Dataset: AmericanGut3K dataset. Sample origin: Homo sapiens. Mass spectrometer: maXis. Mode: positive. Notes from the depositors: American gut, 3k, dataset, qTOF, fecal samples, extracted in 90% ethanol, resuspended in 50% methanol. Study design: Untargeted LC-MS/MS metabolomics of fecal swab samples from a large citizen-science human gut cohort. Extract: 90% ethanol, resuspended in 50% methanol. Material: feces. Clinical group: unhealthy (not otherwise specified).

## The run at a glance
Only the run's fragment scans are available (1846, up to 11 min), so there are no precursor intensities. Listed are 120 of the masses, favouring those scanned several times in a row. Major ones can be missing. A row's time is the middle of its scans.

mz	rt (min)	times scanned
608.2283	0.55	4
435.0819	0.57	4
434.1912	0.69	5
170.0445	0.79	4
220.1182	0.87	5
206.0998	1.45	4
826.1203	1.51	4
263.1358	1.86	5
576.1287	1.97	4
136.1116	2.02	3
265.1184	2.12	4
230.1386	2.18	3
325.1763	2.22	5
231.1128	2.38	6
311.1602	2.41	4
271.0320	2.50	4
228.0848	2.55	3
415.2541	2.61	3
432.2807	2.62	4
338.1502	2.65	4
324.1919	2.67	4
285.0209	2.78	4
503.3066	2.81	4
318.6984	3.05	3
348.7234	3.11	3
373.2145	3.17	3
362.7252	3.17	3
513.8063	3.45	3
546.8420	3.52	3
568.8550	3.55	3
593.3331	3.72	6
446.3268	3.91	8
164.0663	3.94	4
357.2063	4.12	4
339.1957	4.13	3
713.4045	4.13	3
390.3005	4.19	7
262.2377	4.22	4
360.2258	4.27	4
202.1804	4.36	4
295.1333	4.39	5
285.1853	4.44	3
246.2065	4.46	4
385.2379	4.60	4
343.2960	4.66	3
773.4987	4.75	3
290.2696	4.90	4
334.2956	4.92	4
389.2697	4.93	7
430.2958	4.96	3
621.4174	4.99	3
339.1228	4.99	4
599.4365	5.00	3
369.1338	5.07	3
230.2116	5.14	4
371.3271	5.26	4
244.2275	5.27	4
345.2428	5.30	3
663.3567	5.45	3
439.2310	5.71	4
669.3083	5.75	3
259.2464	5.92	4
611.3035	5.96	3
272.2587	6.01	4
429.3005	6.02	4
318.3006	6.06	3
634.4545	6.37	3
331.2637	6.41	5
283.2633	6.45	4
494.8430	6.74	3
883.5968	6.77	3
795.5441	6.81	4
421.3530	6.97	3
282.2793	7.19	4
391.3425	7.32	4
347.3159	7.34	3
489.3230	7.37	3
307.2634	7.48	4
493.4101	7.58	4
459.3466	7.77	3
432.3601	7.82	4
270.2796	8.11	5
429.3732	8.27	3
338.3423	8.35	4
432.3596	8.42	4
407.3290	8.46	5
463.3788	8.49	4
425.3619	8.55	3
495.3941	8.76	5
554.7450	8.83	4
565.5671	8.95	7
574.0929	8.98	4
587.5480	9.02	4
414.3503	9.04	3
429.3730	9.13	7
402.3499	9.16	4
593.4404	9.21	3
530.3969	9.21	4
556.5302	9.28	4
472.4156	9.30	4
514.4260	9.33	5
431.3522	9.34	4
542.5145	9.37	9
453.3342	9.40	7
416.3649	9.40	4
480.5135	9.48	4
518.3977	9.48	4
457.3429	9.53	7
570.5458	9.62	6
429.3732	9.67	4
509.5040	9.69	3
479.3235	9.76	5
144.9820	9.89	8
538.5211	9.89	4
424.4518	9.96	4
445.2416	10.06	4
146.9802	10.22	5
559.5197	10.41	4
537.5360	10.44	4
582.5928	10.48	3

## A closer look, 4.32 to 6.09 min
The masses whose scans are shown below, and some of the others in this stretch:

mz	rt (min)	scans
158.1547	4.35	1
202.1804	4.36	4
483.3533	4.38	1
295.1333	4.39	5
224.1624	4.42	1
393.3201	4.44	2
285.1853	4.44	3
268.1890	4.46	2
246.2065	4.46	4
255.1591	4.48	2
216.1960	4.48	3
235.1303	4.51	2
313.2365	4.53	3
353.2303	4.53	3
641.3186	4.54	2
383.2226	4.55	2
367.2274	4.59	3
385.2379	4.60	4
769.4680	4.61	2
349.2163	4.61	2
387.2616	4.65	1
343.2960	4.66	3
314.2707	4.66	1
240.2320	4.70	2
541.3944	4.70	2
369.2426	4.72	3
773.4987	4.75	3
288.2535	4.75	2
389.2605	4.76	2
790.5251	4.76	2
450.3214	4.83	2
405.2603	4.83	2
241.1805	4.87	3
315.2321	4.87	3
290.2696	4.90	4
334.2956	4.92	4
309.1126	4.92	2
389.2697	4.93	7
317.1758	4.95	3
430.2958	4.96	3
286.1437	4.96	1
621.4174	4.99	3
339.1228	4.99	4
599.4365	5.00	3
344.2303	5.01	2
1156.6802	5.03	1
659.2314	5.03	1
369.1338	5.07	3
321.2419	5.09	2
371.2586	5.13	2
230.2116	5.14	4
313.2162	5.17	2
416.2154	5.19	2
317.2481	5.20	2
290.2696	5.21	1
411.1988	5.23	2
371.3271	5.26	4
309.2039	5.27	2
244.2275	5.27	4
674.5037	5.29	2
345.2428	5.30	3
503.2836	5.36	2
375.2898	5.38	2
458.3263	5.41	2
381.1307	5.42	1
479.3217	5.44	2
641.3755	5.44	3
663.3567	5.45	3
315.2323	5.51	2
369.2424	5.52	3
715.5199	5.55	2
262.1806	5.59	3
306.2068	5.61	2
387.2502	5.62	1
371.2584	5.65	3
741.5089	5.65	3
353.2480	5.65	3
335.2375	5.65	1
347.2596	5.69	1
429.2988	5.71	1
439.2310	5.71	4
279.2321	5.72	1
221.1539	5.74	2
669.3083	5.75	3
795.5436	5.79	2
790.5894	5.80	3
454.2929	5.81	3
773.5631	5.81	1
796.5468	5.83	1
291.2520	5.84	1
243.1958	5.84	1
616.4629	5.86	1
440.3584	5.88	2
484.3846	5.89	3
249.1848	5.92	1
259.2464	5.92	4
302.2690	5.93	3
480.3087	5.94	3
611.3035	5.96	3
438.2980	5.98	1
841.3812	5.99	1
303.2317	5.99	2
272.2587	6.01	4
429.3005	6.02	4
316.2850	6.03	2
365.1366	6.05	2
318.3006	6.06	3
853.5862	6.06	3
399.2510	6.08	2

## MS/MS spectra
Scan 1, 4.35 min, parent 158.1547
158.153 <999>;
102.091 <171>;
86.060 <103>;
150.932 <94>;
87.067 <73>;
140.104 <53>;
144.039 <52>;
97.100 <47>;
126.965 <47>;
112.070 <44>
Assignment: Ion formula C9H20NO+; adduct and structure open. This scan alone may not settle the call.

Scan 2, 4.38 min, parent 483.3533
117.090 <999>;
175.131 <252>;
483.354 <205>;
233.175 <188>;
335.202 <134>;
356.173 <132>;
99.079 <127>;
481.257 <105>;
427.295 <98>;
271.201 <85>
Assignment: Best ion formula, uncertain: C24H51O9+.

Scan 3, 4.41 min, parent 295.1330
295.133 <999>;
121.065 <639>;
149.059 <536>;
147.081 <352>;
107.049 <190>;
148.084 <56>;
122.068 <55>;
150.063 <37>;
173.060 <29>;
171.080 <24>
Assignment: Ion formula C19H19O3+; adduct and structure open. Estimated probability 1.00.
Peak formulas, by exact mass: m/z 295.133 precursor | m/z 173.060 C11H9O2+ | m/z 149.059 C9H9O2+ | m/z 147.081 C10H11O+ | m/z 121.065 C8H9O+ | m/z 107.049 C7H7O+

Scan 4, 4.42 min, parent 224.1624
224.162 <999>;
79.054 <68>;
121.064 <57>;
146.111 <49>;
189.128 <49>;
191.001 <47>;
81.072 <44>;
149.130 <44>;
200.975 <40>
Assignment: Ion formula C11H23NNaO2+; adduct and structure open. This ion alone may not settle the call.

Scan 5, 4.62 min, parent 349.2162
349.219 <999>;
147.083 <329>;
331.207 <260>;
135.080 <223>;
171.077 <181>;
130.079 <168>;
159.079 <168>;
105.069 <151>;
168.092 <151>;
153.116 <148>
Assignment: Losses from the precursor: H2O to 331.207.

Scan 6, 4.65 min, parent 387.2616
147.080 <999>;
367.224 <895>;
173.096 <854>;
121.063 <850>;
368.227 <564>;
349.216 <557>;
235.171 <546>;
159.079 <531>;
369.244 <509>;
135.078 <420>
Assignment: Unknown.

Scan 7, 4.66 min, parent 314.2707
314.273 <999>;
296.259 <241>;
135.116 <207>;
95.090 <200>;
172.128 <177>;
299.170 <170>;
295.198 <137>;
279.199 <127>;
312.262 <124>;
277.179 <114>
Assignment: Losses from the precursor: H2O to 296.259.

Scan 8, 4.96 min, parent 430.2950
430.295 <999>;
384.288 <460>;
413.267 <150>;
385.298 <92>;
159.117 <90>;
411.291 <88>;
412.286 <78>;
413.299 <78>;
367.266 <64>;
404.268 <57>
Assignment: Ion formula C26H40NO4+; adduct and structure open. Estimated probability 0.98.
Peak formulas, by exact mass: m/z 430.295 precursor | m/z 413.267 C26H37O4+ (loss of NH3) | m/z 412.286 C26H38NO3+ (loss of H2O) | m/z 385.298 C25H39NO2+• | m/z 384.288 C25H38NO2+ (loss of CH2O2) | m/z 159.117 C12H15+

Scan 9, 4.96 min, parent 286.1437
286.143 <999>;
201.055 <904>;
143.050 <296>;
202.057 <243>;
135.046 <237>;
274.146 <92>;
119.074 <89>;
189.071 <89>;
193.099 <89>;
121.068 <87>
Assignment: Ion formula C17H20NO3+; adduct and structure open. Estimated probability 1.00. Likely class: Benzodioxoles.
Peak formulas, by exact mass: m/z 286.143 precursor | m/z 201.055 C12H9O3+ (loss of C5H11N) | m/z 143.050 C10H7O+

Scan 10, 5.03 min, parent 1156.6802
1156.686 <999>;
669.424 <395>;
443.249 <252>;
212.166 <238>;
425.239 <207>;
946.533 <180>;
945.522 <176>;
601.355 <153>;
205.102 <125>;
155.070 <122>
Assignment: By mass alone: 155.070 C8H11O3+.

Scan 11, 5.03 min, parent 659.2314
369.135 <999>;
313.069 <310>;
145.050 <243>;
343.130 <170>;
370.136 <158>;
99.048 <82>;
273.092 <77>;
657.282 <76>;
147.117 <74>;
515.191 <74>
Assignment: Best ion formula, uncertain: C33H39O14+.

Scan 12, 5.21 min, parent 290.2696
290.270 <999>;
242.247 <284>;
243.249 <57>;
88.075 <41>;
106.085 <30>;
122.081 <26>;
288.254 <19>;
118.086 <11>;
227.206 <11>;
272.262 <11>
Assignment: Ion formula C16H36NO3+; adduct and structure open. Estimated probability 0.97.
Peak formulas, by exact mass: m/z 290.270 precursor | m/z 242.247 C15H32NO+ (loss of CH4O2) | m/z 122.081 C4H12NO3+ | m/z 118.086 C5H12NO2+ | m/z 106.085 C4H12NO2+ | m/z 88.075 C4H10NO+

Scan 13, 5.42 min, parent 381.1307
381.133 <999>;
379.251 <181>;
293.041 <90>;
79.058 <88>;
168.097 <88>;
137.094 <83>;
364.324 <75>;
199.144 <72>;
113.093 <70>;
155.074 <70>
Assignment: Best ion formula, uncertain: C20H22NaO6+. This scan alone may not settle the call.

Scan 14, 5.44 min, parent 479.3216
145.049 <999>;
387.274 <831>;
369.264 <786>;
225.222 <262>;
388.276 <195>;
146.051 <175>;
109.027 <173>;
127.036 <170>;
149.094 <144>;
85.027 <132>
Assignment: Best ion formula, uncertain: C24H47O9+. Estimated probability 0.79.
Peak formulas, by exact mass: m/z 387.274 C21H39O6+ (loss of C3H8O3) | m/z 369.264 C21H37O5+ | m/z 225.222 C15H29O+ | m/z 145.049 C6H9O4+

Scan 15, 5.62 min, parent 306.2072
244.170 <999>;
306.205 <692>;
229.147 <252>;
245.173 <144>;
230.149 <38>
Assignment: Likely formula C18H27NO3 ([M+H]+, ion C18H28NO3+). Estimated probability 0.81.
Peak formulas, by exact mass: m/z 306.205 precursor | m/z 244.170 C16H22NO+ (loss of C2H6O2) | m/z 229.147 C15H19NO+•

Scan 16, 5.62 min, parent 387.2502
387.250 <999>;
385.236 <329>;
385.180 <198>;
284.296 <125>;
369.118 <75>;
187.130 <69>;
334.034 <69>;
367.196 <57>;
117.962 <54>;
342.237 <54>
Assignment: Best ion formula, uncertain: C22H36NaO4+.

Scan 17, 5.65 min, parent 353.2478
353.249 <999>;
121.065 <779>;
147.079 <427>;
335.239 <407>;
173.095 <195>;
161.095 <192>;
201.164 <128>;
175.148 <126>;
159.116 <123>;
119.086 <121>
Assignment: Best ion formula, uncertain: C24H33O2+. This scan alone may not settle the call. Estimated probability 0.89.
Peak formulas, by exact mass: m/z 353.249 precursor | m/z 201.164 C15H21+ | m/z 175.148 C13H19+ | m/z 173.095 C12H13O+ | m/z 161.095 C11H13O+ | m/z 121.065 C8H9O+ | m/z 119.086 C9H11+
Chance of each structure for C24H32O2 [M+H]+: 0.20 Quinbolone, CC12C=CC(=O)C=C1CCC1C2CCC2(C)C(OC3=CCCC3)CCC12 | 0.04 COc1ccc2c(c1)CCC1C2CCC2(C)C1CCC21CCCCC1=O | 0.03 CCCCCC1=CC2C(CCC3(C)C(=O)CCC23)C2(C)C=CC(=O)C=C12 | 0.03 COc1ccc2c(c1)CCC1C2CCC2(C)C13CCC2(C(C)=O)C(C)C3 | 0.03 COc1ccc2c(c1)CCC1C2CCC2(C)C(=O)C3(CCCCC3)CC12 | 0.67 something else

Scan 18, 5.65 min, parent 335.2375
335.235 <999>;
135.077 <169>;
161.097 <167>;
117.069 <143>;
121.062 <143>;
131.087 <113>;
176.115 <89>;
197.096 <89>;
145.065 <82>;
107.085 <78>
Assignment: Best ion formula, uncertain: C24H31O+. This ion alone may not settle the call.

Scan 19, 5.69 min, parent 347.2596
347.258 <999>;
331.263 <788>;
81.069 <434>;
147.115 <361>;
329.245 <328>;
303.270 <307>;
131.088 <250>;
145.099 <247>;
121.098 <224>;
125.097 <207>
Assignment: Best ion formula, uncertain: C22H35O3+. This scan alone may not settle the call.

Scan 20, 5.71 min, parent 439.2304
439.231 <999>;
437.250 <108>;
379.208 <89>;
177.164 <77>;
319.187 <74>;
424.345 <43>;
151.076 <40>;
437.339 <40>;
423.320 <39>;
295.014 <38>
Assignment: Best ion formula, uncertain: C21H36NaO8+.

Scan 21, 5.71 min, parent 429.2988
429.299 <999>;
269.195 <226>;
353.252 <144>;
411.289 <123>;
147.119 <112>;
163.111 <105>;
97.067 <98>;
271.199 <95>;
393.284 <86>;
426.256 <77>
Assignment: Ion formula C27H41O4+; adduct and structure open. This scan alone may not settle the call.

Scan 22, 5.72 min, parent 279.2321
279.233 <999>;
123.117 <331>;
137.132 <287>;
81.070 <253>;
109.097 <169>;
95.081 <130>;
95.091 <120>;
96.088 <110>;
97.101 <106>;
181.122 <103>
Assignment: A weak lead: FA 18:2;O, C18H32O3, [M+H-H2O]+.

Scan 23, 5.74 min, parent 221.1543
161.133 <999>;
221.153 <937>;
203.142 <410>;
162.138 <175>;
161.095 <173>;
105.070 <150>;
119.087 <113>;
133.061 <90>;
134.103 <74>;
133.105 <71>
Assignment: Best ion formula, uncertain: C14H21O2+. Estimated probability 0.87.
Peak formulas, by exact mass: m/z 221.153 precursor | m/z 203.142 C14H19O+ (loss of H2O) | m/z 161.133 C12H17+ (loss of C2H4O2) | m/z 105.070 C8H9+

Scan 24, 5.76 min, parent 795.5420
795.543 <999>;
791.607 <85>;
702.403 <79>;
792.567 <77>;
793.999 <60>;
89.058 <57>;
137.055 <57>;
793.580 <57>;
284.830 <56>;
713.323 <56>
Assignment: Best ion formula, uncertain: C39H80NaO14+. This ion alone may not settle the call.

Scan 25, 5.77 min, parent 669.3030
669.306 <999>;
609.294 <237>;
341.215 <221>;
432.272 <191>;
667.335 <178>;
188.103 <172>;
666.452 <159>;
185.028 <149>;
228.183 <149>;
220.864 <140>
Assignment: Best ion formula, uncertain: C39H42N4NaO5+. This ion alone may not settle the call.

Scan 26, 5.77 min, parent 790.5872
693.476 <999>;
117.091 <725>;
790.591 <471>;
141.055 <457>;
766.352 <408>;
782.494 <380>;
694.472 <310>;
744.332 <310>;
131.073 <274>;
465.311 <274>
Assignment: Best ion formula, uncertain: C39H84NO14+. This scan alone may not settle the call. Much of the strong signal is not assigned to this ion.

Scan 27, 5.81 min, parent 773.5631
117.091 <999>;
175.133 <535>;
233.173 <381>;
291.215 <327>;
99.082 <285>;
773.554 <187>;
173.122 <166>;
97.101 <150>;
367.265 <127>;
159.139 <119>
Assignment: Likely formula C39H80O14 ([M+H]+, ion C39H81O14+). Estimated probability 0.75.
Peak formulas, by exact mass: m/z 773.554 precursor | m/z 291.215 C15H31O5+ | m/z 175.133 C9H19O3+ | m/z 117.091 C6H13O2+ | m/z 97.101 C7H13+
Chance of each structure for C39H80O14 [M+H]+: 0.38 CC(O)COC(C)COC(C)COC(C)COC(C)COC(C)COC(C)COC(C)COC(C)COC(C)COC(C)COC(C)COC(C)CO | 0.62 something else

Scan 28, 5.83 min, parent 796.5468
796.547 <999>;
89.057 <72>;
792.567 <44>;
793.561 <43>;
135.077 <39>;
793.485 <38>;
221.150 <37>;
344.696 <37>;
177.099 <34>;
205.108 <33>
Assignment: Best ion formula, uncertain: C42H80NNaO9P+. This ion alone may not settle the call.

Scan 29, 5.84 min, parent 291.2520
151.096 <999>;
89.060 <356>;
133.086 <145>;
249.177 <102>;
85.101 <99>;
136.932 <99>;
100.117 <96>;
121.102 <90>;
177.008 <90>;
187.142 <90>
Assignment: Best ion formula, uncertain: C16H35O4+. Estimated probability 0.74.
Peak formulas, by exact mass: m/z 151.096 C6H15O4+ | m/z 85.101 C6H13+
Chance of each structure for C16H34O4 [M+H]+: 0.14 2-[2-(2-decoxyethoxy)ethoxy]ethanol, CCCCCCCCCCOCCOCCOCCO | 0.86 something else

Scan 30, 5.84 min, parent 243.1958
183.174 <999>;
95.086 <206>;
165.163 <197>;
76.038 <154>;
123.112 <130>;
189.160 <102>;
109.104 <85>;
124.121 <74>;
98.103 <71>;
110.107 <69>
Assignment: Ion formula C14H27O3+; adduct and structure open. This scan alone may not settle the call. Estimated probability 0.97.
Peak formulas, by exact mass: m/z 183.174 C12H23O+ (loss of C2H4O2) | m/z 95.086 C7H11+
Chance of each structure for C14H26O3 [M+H]+: 0.13 [(Z)-12-hydroxydodec-9-enyl] acetate, CC(=O)OCCCCCCCCC=CCCO | 0.87 something else

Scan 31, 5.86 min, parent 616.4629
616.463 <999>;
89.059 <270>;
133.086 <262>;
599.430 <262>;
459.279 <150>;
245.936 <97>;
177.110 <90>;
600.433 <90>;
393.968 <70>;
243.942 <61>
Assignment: Best ion formula, uncertain: C30H66NO11+.

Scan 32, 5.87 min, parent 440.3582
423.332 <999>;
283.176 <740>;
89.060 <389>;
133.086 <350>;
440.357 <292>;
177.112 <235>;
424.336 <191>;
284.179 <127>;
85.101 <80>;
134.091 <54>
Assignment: Tentatively CCCCCCCCCCOCCOCCOCCOCCOCCOCCO or a related isomer (C22H46O7, [M+NH4]+). Estimated probability 0.61. Likely class: Organooxygen compounds.
Peak formulas, by exact mass: m/z 440.357 precursor | m/z 423.332 C22H47O7+ (loss of NH3) | m/z 177.112 C8H17O4+ | m/z 133.086 C6H13O3+ | m/z 89.060 C4H9O2+ | m/z 85.101 C6H13+

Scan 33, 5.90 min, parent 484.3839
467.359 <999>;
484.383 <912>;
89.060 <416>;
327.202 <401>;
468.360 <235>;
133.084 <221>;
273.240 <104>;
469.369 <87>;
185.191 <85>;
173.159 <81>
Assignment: Best ion formula, uncertain: C24H54NO8+. This scan alone may not settle the call. Estimated probability 0.70.
Peak formulas, by exact mass: m/z 484.383 precursor | m/z 467.359 C24H51O8+ (loss of NH3) | m/z 327.202 C14H31O8+ | m/z 185.191 C12H25O+ | m/z 89.060 C4H9O2+
Chance of each structure for C24H50O8 [M+NH4]+: 0.24 CCCCCCCCCCOCCOCCOCCOCCOCCOCCOCCO | 0.76 something else

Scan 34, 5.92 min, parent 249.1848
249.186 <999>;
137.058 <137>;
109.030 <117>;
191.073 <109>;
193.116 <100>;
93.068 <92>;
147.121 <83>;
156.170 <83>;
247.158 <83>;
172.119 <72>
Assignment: Ion formula C16H25O2+; adduct and structure open. This scan alone may not settle the call.

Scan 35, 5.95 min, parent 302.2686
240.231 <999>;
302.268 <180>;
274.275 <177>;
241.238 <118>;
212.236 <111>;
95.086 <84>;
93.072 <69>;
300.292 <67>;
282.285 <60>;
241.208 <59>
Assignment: Likely formula C17H35NO3 ([M+H]+, ion C17H36NO3+). This scan alone may not settle the call. Estimated probability 0.79.
Peak formulas, by exact mass: m/z 302.268 precursor | m/z 240.231 C15H30NO+ (loss of C2H6O2) | m/z 95.086 C7H11+

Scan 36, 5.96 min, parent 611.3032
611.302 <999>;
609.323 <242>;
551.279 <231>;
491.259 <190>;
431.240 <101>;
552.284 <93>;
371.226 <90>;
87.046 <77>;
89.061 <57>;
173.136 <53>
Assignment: Best ion formula, uncertain: C29H48NaO12+. This scan alone may not settle the call.

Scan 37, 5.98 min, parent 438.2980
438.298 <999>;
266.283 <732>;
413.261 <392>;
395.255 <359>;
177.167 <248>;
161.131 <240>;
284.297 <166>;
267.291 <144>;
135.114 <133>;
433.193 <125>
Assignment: Best ion formula, uncertain: C21H45NO6P+.

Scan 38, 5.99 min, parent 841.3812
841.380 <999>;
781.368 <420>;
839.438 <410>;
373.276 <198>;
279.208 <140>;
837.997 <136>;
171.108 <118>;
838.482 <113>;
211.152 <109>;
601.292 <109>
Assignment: Best ion formula, uncertain: C39H62NaO18+. This ion alone may not settle the call.

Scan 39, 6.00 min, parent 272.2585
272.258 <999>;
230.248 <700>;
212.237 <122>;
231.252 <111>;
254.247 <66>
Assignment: Tentatively N-dodecyl-N-(2-hydroxyethyl)acetamide, CCCCCCCCCCCCN(CCO)C(C)=O or a related isomer (C16H33NO2, [M+H]+). Estimated probability 0.70. Likely class: Carboxylic acids and derivatives.
Peak formulas, by exact mass: m/z 272.258 precursor | m/z 254.247 C16H32NO+ (loss of H2O) | m/z 230.248 C14H32NO+ (loss of C2H2O) | m/z 212.237 C14H30N+ (loss of C2H4O2)

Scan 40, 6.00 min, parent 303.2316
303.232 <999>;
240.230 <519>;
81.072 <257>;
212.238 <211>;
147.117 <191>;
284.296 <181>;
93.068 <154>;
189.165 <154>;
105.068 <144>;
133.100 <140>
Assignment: Ion formula C20H31O2+; adduct and structure open.

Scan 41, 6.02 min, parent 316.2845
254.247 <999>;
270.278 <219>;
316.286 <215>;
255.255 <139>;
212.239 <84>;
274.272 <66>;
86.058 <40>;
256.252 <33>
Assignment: Best ion formula, uncertain: C18H38NO3+. This ion alone may not settle the call. Estimated probability 0.64.
Peak formulas, by exact mass: m/z 316.286 precursor | m/z 270.278 C17H36NO+ (loss of CH2O2) | m/z 254.247 C16H32NO+ (loss of C2H6O2)

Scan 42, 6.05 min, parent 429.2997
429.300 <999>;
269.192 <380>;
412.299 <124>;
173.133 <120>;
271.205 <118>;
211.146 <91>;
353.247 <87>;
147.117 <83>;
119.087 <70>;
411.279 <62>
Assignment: Best ion formula, uncertain: C27H41O4+.

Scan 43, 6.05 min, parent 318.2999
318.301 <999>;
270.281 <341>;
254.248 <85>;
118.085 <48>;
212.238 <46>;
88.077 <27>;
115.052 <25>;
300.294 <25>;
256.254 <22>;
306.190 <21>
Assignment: Best ion formula, uncertain: C18H40NO3+.

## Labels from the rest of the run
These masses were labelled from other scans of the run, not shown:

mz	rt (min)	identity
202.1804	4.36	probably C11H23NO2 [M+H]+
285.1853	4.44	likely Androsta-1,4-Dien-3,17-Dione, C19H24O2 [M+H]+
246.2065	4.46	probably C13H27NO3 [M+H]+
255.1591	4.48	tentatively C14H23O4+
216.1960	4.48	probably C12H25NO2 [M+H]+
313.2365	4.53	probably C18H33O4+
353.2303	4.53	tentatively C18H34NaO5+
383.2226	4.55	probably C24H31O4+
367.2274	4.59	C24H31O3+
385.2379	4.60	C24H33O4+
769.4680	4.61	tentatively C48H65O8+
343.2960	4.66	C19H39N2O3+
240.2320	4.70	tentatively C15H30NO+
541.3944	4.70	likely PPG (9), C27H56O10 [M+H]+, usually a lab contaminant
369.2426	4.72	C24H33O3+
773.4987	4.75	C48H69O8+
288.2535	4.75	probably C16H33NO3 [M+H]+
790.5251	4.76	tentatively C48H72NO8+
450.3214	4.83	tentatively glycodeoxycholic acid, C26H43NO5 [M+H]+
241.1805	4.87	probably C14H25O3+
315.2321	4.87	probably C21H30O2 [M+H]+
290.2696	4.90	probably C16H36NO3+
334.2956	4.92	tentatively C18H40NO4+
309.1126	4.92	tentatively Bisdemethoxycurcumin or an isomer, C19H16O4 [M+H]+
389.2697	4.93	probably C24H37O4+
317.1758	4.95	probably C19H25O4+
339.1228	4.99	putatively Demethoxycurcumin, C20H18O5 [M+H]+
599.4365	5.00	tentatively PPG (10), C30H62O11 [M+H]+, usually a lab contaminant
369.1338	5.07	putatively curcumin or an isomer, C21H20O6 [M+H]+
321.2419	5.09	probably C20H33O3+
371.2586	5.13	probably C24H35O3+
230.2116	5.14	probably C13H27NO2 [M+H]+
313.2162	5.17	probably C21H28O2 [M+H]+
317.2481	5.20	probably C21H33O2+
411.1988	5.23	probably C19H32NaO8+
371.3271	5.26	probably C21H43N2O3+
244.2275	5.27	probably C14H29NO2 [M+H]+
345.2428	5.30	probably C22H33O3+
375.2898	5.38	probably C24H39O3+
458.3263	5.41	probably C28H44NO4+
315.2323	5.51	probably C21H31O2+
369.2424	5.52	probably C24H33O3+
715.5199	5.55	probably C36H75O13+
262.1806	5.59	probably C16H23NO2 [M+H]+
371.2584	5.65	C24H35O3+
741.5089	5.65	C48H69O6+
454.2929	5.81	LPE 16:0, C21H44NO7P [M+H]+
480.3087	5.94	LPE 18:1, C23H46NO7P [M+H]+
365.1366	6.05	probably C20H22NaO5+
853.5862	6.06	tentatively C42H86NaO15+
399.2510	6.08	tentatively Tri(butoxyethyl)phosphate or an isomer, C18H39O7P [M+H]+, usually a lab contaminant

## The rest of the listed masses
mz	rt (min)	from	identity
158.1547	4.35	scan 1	probably C9H20NO+
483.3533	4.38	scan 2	tentatively C24H51O9+
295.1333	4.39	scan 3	C19H19O3+
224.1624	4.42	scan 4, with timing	probably [M+Na]+ of the molecule that gives 202.1804 (C11H23NO2)
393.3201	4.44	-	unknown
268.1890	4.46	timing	probably [M+Na]+ of the molecule that gives 246.2065 (C13H27NO3)
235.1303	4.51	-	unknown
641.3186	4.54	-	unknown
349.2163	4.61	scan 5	unknown
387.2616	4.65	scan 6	unknown
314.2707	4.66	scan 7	unknown
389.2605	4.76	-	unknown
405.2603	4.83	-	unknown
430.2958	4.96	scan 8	C26H40NO4+
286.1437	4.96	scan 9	C17H20NO3+
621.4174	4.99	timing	probably [M+Na]+ of the molecule that gives 599.4365 (tentatively PPG (10)), usually a lab contaminant
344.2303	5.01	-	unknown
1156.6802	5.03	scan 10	unknown
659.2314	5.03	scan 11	tentatively C33H39O14+
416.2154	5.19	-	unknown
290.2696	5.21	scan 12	C16H36NO3+
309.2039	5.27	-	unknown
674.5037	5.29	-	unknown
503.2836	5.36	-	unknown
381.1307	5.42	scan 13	tentatively C20H22NaO6+
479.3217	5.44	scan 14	tentatively C24H47O9+
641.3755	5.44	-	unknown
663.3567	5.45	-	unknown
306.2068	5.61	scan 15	probably C18H27NO3 [M+H]+
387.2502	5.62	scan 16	tentatively C22H36NaO4+
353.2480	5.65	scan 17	tentatively C24H33O2+
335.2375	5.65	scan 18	tentatively C24H31O+
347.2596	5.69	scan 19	tentatively C22H35O3+
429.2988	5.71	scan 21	probably C27H41O4+
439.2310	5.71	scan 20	tentatively C21H36NaO8+
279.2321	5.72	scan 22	tentatively FA 18:2;O, C18H32O3 [M+H-H2O]+
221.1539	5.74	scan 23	tentatively C14H21O2+
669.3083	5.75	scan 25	tentatively C39H42N4NaO5+
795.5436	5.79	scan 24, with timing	probably [M+Na]+ of the molecule that gives 773.5631 (C39H80O14)
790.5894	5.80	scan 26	tentatively C39H84NO14+ (the spectrum may be mixed)
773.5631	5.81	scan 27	probably C39H80O14 [M+H]+
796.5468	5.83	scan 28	tentatively C42H80NNaO9P+
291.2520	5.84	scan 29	tentatively C16H35O4+
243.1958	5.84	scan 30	probably C14H27O3+
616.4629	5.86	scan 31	tentatively C30H66NO11+
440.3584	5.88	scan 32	tentatively CCCCCCCCCCOCCOCCOCCOCCOCCOCCO or an isomer, C22H46O7 [M+NH4]+, usually a lab contaminant
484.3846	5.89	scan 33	tentatively C24H54NO8+
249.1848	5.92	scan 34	probably C16H25O2+
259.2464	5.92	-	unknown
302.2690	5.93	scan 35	probably C17H35NO3 [M+H]+
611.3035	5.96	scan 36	tentatively C29H48NaO12+
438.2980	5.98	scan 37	tentatively C21H45NO6P+
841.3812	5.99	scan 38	tentatively C39H62NaO18+
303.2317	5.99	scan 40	probably C20H31O2+
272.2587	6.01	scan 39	tentatively N-dodecyl-N-(2-hydroxyethyl)acetamide or an isomer, C16H33NO2 [M+H]+, usually a lab contaminant
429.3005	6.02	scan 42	tentatively C27H41O4+
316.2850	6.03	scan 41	tentatively C18H38NO3+
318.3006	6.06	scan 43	tentatively C18H40NO3+

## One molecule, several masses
- At 4.36 min, 2 masses probably come from one molecule, C11H23NO2: 202.1804 [M+H]+ and 224.1624 [M+Na]+.
- At 4.46 min, 2 masses probably come from one molecule, C13H27NO3: 246.2065 [M+H]+ and 268.1890 [M+Na]+.
- At 5.00 min, 2 masses probably come from one molecule, tentatively PPG (10) (C30H62O11), usually a lab contaminant: 599.4365 [M+H]+ and 621.4174 [M+Na]+.
- At 5.81 min, 2 masses probably come from one molecule, C39H80O14: 773.5631 [M+H]+ and 795.5436 [M+Na]+.